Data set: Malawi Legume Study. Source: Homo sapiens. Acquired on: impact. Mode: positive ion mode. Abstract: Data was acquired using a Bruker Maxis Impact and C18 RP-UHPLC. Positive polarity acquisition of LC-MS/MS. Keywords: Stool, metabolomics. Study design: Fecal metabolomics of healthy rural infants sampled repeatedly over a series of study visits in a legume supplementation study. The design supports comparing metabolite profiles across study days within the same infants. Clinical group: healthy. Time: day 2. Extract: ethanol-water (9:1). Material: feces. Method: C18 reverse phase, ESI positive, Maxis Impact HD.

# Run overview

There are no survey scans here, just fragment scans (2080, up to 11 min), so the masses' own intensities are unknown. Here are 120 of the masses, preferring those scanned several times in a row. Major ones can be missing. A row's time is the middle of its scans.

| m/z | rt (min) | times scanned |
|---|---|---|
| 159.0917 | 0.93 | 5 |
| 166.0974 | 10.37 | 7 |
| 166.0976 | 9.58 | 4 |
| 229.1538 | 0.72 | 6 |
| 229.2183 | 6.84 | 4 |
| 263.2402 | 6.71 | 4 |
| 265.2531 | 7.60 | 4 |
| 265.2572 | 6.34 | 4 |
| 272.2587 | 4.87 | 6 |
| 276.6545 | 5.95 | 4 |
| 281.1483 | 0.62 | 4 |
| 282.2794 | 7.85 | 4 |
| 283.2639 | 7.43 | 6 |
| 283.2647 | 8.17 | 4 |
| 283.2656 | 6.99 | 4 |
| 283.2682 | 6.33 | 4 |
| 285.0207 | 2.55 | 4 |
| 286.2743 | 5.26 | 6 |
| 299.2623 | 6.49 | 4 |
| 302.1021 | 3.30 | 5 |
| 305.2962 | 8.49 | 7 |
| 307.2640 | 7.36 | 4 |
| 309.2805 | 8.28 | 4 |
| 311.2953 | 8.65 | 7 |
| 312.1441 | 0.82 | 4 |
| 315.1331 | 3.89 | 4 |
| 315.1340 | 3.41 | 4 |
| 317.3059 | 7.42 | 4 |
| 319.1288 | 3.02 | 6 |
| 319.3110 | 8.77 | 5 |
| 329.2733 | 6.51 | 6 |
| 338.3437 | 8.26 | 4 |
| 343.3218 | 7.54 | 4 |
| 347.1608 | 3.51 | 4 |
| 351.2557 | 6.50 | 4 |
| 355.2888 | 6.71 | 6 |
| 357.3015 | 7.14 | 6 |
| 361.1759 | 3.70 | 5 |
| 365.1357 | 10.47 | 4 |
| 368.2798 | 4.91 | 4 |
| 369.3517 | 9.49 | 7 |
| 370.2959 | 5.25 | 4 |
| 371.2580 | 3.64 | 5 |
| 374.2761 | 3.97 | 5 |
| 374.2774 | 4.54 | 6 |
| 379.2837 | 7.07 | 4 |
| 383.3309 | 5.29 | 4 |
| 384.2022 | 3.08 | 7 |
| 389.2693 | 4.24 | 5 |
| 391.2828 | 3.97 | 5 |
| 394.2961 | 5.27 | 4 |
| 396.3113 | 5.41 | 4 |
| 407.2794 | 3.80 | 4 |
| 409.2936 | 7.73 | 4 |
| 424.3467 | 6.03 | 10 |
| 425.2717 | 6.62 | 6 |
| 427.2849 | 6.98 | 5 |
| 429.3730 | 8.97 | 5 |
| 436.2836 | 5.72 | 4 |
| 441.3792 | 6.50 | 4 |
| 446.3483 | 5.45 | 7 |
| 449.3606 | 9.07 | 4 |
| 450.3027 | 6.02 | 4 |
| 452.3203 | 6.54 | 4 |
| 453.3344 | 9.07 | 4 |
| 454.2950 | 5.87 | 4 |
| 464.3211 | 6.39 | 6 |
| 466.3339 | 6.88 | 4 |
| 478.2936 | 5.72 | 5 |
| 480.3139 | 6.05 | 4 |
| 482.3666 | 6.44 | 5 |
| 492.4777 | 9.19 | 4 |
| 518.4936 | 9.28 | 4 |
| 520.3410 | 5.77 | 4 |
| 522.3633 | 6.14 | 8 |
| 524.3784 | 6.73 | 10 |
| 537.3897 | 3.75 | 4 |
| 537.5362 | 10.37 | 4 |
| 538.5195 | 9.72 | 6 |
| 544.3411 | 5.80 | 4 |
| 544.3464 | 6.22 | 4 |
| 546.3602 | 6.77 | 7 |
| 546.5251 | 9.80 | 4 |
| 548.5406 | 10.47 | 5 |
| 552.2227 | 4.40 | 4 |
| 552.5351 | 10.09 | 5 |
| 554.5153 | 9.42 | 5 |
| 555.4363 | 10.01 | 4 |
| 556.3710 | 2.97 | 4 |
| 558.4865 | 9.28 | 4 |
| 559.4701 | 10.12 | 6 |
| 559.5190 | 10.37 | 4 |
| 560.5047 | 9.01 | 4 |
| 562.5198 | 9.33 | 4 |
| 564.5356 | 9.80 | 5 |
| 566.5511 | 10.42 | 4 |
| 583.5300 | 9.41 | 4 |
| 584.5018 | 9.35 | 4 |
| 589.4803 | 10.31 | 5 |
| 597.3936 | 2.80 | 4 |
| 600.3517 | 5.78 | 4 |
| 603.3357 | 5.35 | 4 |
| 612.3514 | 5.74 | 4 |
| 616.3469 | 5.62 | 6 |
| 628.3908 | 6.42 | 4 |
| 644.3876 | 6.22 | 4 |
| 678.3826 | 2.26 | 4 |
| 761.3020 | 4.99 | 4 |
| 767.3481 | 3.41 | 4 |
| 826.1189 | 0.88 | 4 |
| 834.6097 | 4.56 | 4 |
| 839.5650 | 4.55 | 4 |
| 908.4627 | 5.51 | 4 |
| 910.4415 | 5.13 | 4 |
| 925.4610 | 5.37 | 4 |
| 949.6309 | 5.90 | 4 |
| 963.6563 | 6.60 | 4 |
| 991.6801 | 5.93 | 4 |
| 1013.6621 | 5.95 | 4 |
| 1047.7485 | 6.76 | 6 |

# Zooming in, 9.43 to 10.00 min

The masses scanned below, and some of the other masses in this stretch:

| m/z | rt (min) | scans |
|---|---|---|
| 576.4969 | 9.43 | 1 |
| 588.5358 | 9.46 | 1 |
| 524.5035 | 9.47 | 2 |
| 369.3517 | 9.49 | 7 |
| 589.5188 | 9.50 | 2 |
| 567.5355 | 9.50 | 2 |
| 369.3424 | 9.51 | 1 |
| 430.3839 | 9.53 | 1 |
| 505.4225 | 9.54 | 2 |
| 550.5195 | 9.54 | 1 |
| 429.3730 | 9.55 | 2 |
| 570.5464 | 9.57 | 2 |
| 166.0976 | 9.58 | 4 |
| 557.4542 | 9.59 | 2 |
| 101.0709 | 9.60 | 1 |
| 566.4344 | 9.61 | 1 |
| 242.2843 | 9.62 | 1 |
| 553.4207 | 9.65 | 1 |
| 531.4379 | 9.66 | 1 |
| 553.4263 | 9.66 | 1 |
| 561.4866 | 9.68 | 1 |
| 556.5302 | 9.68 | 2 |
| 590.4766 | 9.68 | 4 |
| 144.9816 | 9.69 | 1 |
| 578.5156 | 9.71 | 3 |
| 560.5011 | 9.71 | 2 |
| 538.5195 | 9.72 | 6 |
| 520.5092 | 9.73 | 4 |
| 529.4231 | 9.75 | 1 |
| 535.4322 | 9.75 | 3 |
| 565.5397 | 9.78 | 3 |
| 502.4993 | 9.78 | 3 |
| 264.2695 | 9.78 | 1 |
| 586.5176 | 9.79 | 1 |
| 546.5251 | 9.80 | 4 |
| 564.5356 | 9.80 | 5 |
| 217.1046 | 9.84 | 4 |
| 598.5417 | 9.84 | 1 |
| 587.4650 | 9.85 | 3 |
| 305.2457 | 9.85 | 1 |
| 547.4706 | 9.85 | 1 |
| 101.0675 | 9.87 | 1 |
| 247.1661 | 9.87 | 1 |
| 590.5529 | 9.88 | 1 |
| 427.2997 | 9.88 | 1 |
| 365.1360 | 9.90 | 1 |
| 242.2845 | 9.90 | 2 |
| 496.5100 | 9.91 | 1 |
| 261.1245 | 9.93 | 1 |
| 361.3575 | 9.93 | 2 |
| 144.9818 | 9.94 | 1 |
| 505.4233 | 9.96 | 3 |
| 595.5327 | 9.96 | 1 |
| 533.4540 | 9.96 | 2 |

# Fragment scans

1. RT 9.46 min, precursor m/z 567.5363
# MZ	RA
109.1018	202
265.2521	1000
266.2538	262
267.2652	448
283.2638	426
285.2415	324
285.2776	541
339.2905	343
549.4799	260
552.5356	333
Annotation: Ion formula probably C36H71O4+. Class: Fatty Acyls.
Peak assignments: 109.1018 C8H13+; 265.2521 C18H33O+; 283.2638 C18H35O2+; 285.2415 C17H33O3+; 285.2776 C18H37O2+; 339.2905 C21H39O3+

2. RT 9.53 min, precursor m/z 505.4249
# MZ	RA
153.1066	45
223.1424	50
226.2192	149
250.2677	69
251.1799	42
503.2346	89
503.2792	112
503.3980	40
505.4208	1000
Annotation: Ion formula probably C30H58NaO4+. This ion alone may not settle the call.

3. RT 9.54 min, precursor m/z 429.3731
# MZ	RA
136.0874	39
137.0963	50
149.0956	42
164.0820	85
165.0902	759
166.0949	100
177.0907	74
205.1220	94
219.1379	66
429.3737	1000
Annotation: Ion C29H49O2+, likely [M+H]+ of C29H48O2; structure open. Class: Prenol lipids.
Peak assignments: 137.0963 C9H13O+; 149.0956 C10H13O+; 165.0902 C10H13O2+; 177.0907 C11H13O2+; 205.1220 C13H17O2+; 219.1379 C14H19O2+; 429.3737 C29H49O2+ precursor

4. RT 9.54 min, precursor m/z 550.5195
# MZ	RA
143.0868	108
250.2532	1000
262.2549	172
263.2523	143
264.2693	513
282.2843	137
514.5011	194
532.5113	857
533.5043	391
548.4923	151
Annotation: Ion C35H68NO3+, likely [M+H]+ of C35H67NO3; structure open.
Peak assignments: 143.0868 C11H11+; 250.2532 C17H32N+; 262.2549 C18H32N+; 264.2693 C18H34N+; 514.5011 C35H64NO+ (2 H2O lost); 532.5113 C35H66NO2+ (H2O lost)

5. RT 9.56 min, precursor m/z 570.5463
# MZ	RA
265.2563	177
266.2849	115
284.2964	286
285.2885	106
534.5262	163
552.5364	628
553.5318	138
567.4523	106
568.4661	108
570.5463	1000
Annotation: Tentatively the lipid Cer 35:0;O3 (C35H71NO4, [M+H]+).
Peak assignments: 266.2849 C18H36N+; 284.2964 C18H38NO+; 534.5262 C35H68NO2+ (2 H2O lost); 552.5364 C35H70NO3+ (H2O lost); 570.5463 C35H72NO4+ precursor

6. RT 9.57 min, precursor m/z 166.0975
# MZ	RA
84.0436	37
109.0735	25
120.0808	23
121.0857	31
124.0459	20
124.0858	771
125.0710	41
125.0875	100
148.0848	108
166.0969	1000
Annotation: Ion C8H12N3O+, likely [M+H]+ of C8H11N3O; structure open.
Peak assignments: 84.0436 C4H6NO+ (C4H6N2 lost); 124.0858 C6H10N3+ (C2H2O lost); 125.0710 C6H9N2O+ (C2H3N lost); 166.0969 C8H12N3O+ precursor
Structure candidates for C8H11N3O [M+H]+, most likely first: N-(2,5-dimethylpyrimidin-4-yl)acetamide, CC(=O)Nc1nc(C)ncc1C (in silico) 0.09; CC(=O)Nc1cnc(C)nc1C (in silico) 0.04; CC(=O)Nc1nc(C)cnc1C (in silico) 0.04; other 0.83

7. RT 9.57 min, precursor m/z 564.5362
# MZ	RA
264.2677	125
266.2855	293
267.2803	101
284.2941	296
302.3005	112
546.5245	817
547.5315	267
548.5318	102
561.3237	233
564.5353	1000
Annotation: Ion C36H70NO3+, likely [M+H]+ of C36H69NO3; structure open. Class: Sphingolipids.
Peak assignments: 264.2677 C18H34N+; 266.2855 C18H36N+; 284.2941 C18H38NO+; 546.5245 C36H68NO2+ (H2O lost); 564.5353 C36H70NO3+ precursor

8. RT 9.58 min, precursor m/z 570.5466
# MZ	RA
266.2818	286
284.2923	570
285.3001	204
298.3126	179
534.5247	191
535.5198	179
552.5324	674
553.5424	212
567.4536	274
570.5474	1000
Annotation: Likely the lipid Cer 35:0;O3 (C35H71NO4, [M+H]+).
Peak assignments: 266.2818 C18H36N+; 284.2923 C18H38NO+; 298.3126 C19H40NO+; 534.5247 C35H68NO2+ (2 H2O lost); 552.5324 C35H70NO3+ (H2O lost); 570.5474 C35H72NO4+ precursor

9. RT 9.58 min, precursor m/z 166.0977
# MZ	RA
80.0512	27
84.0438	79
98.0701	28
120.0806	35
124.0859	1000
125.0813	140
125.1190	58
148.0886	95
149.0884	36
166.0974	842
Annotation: Ion C8H12N3O+, likely [M+H]+ of C8H11N3O; structure open.
Peak assignments: 84.0438 C4H6NO+ (C4H6N2 lost); 124.0859 C6H10N3+ (C2H2O lost); 148.0886 C8H10N3+ (H2O lost); 166.0974 C8H12N3O+ precursor
Structure candidates for C8H11N3O [M+H]+, most likely first: N-(2,5-dimethylpyrimidin-4-yl)acetamide, CC(=O)Nc1nc(C)ncc1C (in silico) 0.09; CC(=O)Nc1cnc(C)nc1C (in silico) 0.04; CC(=O)Nc1nc(C)cnc1C (in silico) 0.04; other 0.83

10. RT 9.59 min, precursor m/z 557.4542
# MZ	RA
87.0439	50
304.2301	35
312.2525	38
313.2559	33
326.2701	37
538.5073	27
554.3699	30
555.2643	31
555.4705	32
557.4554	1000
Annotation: Ion formula probably C34H62NaO4+. This ion alone may not settle the call.

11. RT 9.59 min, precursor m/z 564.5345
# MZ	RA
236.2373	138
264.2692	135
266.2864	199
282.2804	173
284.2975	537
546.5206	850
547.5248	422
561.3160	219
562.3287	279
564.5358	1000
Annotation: Ion C36H70NO3+, likely [M+H]+ of C36H69NO3; structure open.
Peak assignments: 236.2373 C16H30N+; 264.2692 C18H34N+; 266.2864 C18H36N+; 282.2804 C18H36NO+; 284.2975 C18H38NO+; 546.5206 C36H68NO2+ (H2O lost); 564.5358 C36H70NO3+ precursor

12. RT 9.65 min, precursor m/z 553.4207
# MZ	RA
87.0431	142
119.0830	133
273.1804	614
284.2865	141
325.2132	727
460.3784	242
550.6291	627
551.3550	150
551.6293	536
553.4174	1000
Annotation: Ion formula probably C34H58NaO4+. This scan alone may not settle the call.

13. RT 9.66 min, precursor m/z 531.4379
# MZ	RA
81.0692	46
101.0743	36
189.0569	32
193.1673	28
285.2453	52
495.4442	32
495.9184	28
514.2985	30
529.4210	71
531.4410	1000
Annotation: Ion formula probably C32H60NaO4+. This ion alone may not settle the call.

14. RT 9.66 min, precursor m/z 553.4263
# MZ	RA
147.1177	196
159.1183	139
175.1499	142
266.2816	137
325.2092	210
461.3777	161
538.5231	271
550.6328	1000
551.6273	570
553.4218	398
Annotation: Ion formula probably C34H58NaO4+. This scan alone may not settle the call. Some main peaks are unassigned, so the spectrum may be mixed.

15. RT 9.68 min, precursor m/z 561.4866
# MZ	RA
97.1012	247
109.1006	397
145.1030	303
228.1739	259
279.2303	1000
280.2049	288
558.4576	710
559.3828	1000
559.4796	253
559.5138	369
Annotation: Composition C36H65O4+; not identified further. This scan alone may not settle the call.

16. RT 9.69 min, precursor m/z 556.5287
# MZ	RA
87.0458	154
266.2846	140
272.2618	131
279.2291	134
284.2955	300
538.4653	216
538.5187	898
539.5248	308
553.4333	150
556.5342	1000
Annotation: Tentatively the lipid Cer 34:0;O3 (C34H69NO4, [M+H]+).
Peak assignments: 266.2846 C18H36N+; 279.2291 C18H31O2+; 284.2955 C18H38NO+; 538.5187 C34H68NO3+ (H2O lost); 556.5342 C34H70NO4+ precursor

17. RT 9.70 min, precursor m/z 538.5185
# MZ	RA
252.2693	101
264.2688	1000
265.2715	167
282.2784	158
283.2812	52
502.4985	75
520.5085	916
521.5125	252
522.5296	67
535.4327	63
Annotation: The fragments point to ceramide: Cer 18:1;O2/16:0, C34H67NO3, [M+H]+. Double-bond positions are not determined.
Peak assignments: 252.2693 C17H34N+; 264.2688 C18H34N+; 282.2784 C18H36NO+; 502.4985 C34H64NO+ (2 H2O lost); 520.5085 C34H66NO2+ (H2O lost)

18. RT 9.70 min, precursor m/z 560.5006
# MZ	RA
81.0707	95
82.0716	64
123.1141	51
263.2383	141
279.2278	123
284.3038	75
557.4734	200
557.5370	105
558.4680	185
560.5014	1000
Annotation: Appears at about the same time as scan 17, and the two masses fit one molecule, C34H67NO3, as [M+H]+ there and [M+Na]+ here. Without that clue: Ion formula probably C36H66NO3+. This scan alone may not settle the call.

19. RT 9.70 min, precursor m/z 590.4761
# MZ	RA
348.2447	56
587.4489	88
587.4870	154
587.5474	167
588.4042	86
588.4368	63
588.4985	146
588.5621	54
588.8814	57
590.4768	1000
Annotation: Ion formula probably C36H64NO5+. This scan alone may not settle the call.

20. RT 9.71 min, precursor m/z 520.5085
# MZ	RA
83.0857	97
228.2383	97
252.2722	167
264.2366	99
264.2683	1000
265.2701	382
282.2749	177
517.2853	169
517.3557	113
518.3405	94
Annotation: Appears at about the same time as scan 17, and the two masses fit one molecule, C34H67NO3, as [M+H]+ there and [M+H-H2O]+ here. The ion is then C34H66NO2+.

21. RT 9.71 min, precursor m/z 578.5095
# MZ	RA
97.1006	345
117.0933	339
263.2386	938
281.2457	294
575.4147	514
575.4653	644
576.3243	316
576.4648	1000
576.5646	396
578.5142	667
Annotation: Elutes with scan 16, and the two masses fit one molecule, C34H69NO4, as [M+H]+ there and [M+Na]+ here. From this scan alone: Fragments with one fitting formula: 97.1006 C7H13+. Formula: undetermined. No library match.

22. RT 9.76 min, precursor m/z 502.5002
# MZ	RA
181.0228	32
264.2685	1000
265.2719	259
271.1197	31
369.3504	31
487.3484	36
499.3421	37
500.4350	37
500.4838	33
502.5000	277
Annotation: Appears at about the same time as scan 17, and the two masses fit one molecule, C34H67NO3, as [M+H]+ there and [M+H-2H2O]+ here. Tentatively the lipid Cer 34:1;O2 (C34H67NO3, [M+H-2H2O]+).
Peak assignments: 264.2685 C18H34N+; 502.5000 C34H64NO+ precursor

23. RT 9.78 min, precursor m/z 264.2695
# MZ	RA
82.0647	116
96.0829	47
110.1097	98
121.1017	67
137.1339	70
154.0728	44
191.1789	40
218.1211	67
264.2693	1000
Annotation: Ion formula probably C18H34N+. Possibly formed in the source.
Peak assignments: 82.0647 C5H8N+; 121.1017 C9H13+; 137.1339 C10H17+; 191.1789 C14H23+ (C4H11N lost); 264.2693 C18H34N+ precursor

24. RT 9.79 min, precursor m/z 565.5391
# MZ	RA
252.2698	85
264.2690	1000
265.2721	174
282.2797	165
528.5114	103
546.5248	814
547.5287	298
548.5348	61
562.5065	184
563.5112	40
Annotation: Tentatively the lipid Cer 36:2;O2 (C36H69NO3, [M+H]+). What was isolated is the M+1 isotope of that ion.

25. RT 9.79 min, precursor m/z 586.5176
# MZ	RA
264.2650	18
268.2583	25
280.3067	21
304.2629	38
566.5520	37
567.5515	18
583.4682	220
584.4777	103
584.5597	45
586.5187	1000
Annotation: This mass peaks at the same time as that of scan 7, and together they fit one molecule, C36H69NO3, as [M+H]+ there and [M+Na]+ here. The ion is then C36H69NNaO3+.

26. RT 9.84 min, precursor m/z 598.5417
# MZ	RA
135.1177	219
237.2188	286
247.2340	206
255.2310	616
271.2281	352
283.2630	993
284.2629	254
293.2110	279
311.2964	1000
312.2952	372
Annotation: Ion formula probably C36H72NO5+.
Peak assignments: 135.1177 C10H15+; 237.2188 C16H29O+; 255.2310 C16H31O2+; 271.2281 C16H31O3+; 283.2630 C18H35O2+; 293.2110 C18H29O3+; 311.2964 C20H39O2+

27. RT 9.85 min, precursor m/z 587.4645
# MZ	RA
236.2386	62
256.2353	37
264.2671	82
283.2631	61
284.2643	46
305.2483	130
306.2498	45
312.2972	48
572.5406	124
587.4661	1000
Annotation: Ion formula probably C37H63O5+. This scan alone may not settle the call.

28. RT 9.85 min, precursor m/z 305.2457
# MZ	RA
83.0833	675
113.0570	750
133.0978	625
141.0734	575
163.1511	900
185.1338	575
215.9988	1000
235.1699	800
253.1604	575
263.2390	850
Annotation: Ion formula probably C20H33O2+. This scan alone may not settle the call.

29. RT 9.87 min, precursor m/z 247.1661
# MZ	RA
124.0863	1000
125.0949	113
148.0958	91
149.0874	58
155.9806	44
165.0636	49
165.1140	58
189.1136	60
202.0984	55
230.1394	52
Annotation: Ion formula probably C12H19N6+.
Peak assignments: 124.0863 C6H10N3+; 165.1140 C8H13N4+ (C4H6N2 lost); 189.1136 C10H13N4+ (C2H6N2 lost); 230.1394 C12H16N5+ (NH3 lost)

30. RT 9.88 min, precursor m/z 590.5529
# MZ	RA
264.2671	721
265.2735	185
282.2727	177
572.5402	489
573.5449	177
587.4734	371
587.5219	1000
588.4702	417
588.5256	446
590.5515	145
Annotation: Composition C38H72NO3+; not identified further.

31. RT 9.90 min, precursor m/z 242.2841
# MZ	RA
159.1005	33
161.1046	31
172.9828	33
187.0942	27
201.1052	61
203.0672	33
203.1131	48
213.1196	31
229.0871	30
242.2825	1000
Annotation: Ion formula probably C16H36N+.

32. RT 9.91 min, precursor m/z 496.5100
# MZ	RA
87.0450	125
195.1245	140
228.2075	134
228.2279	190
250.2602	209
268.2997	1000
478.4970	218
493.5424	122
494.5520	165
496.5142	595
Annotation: Ion formula probably C32H66NO2+.
Peak assignments: 87.0450 C4H7O2+; 268.2997 C18H38N+; 478.4970 C32H64NO+ (H2O lost); 496.5142 C32H66NO2+ precursor

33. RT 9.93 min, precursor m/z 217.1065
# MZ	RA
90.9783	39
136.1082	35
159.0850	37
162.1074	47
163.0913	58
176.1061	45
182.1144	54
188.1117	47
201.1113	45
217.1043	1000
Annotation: Reads as inorganic or metal-containing ion. This scan alone may not settle the call.

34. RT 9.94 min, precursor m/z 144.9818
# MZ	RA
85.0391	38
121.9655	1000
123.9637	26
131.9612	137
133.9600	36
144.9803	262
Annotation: Reads as inorganic or metal-containing ion.

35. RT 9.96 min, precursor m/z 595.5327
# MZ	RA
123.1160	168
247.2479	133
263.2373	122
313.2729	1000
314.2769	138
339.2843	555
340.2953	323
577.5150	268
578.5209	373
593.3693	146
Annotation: Ion formula probably C37H71O5+.
Peak assignments: 123.1160 C9H15+; 263.2373 C18H31O+; 313.2729 C19H37O3+; 577.5150 C37H69O4+ (H2O lost)

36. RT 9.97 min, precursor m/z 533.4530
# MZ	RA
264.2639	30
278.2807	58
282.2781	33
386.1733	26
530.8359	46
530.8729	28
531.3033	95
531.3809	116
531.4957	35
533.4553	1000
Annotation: Composition C32H62NaO4+; not identified further. This ion alone may not settle the call.

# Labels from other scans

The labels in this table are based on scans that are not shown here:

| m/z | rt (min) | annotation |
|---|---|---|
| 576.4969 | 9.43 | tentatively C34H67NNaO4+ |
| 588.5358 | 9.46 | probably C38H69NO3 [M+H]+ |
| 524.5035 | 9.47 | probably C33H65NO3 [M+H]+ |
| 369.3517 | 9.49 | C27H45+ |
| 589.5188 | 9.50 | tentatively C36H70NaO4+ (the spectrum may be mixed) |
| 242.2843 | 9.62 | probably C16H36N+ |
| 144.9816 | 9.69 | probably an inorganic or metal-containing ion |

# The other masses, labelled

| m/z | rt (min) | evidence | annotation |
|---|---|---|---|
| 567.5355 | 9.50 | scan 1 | tentatively C36H71O4+ |
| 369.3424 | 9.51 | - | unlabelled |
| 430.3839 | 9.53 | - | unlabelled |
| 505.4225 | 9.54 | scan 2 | tentatively C30H58NaO4+ |
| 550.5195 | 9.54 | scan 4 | probably C35H67NO3 [M+H]+ |
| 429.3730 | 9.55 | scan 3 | probably C29H48O2 [M+H]+ |
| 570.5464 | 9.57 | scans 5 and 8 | likely Cer 35:0;O3, C35H71NO4 [M+H]+ |
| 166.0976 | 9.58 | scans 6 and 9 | probably C8H11N3O [M+H]+ |
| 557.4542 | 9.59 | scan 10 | tentatively C34H62NaO4+ |
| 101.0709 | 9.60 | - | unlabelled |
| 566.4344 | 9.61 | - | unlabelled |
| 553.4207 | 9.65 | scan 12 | tentatively C34H58NaO4+ |
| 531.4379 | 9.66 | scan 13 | tentatively C32H60NaO4+ |
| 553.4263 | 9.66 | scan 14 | tentatively C34H58NaO4+ (the spectrum may be mixed) |
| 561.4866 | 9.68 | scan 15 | probably C36H65O4+ |
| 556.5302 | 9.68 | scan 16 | tentatively Cer 34:0;O3, C34H69NO4 [M+H]+ |
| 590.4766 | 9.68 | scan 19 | tentatively C36H64NO5+ |
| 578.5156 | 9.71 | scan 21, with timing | probably [M+Na]+ of the molecule that gives 556.5302 (tentatively Cer 34:0;O3) |
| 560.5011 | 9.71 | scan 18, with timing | tentatively C36H66NO3+, though it may just be [M+Na]+ of the molecule that gives 538.5195 (Cer 18:1;O2/16:0) |
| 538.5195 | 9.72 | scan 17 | Cer 18:1;O2/16:0, C34H67NO3 [M+H]+ |
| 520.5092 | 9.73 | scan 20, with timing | probably [M+H-H2O]+ of the molecule that gives 538.5195 (Cer 18:1;O2/16:0) |
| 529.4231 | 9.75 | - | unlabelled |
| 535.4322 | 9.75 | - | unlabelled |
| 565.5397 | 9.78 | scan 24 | perhaps an isotope peak of C36H70NO3+ |
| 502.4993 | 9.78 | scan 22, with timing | probably [M+H-2H2O]+ of the molecule that gives 538.5195 (Cer 18:1;O2/16:0) |
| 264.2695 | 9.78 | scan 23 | tentatively C18H34N+ |
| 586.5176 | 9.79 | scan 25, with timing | probably [M+Na]+ of the molecule that gives 564.5356 (C36H69NO3) |
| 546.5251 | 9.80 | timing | probably [M+H-H2O]+ of the molecule that gives 564.5356 (C36H69NO3) |
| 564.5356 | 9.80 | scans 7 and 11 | probably C36H69NO3 [M+H]+ |
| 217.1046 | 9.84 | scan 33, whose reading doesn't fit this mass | unlabelled |
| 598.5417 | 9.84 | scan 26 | tentatively C36H72NO5+ |
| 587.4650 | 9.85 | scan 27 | tentatively C37H63O5+ |
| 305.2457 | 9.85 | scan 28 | tentatively C20H33O2+ |
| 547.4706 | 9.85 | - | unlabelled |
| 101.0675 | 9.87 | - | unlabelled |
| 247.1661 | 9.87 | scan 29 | tentatively C12H19N6+ |
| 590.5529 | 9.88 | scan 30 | probably C38H72NO3+ |
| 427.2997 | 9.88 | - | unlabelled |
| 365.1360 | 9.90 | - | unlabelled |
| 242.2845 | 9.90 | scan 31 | tentatively C16H36N+ |
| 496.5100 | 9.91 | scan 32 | tentatively C32H66NO2+ |
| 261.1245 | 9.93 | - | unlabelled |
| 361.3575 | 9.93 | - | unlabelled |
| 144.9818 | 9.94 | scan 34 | probably an inorganic or metal-containing ion |
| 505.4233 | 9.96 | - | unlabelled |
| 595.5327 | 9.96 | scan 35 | tentatively C37H71O5+ |
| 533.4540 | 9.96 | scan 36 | probably C32H62NaO4+ |

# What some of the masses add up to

- At 9.68 min, 2 masses probably come from one molecule, tentatively Cer 34:0;O3 (C34H69NO4): 556.5302 [M+H]+ and 578.5156 [M+Na]+.
- At 9.72 min, 3 masses probably come from one molecule, Cer 18:1;O2/16:0 (C34H67NO3): 538.5195 [M+H]+, 520.5092 [M+H-H2O]+ and 502.4993 [M+H-2H2O]+.
- At 9.80 min, 3 masses probably come from one molecule, C36H69NO3: 564.5356 [M+H]+, 586.5176 [M+Na]+ and 546.5251 [M+H-H2O]+.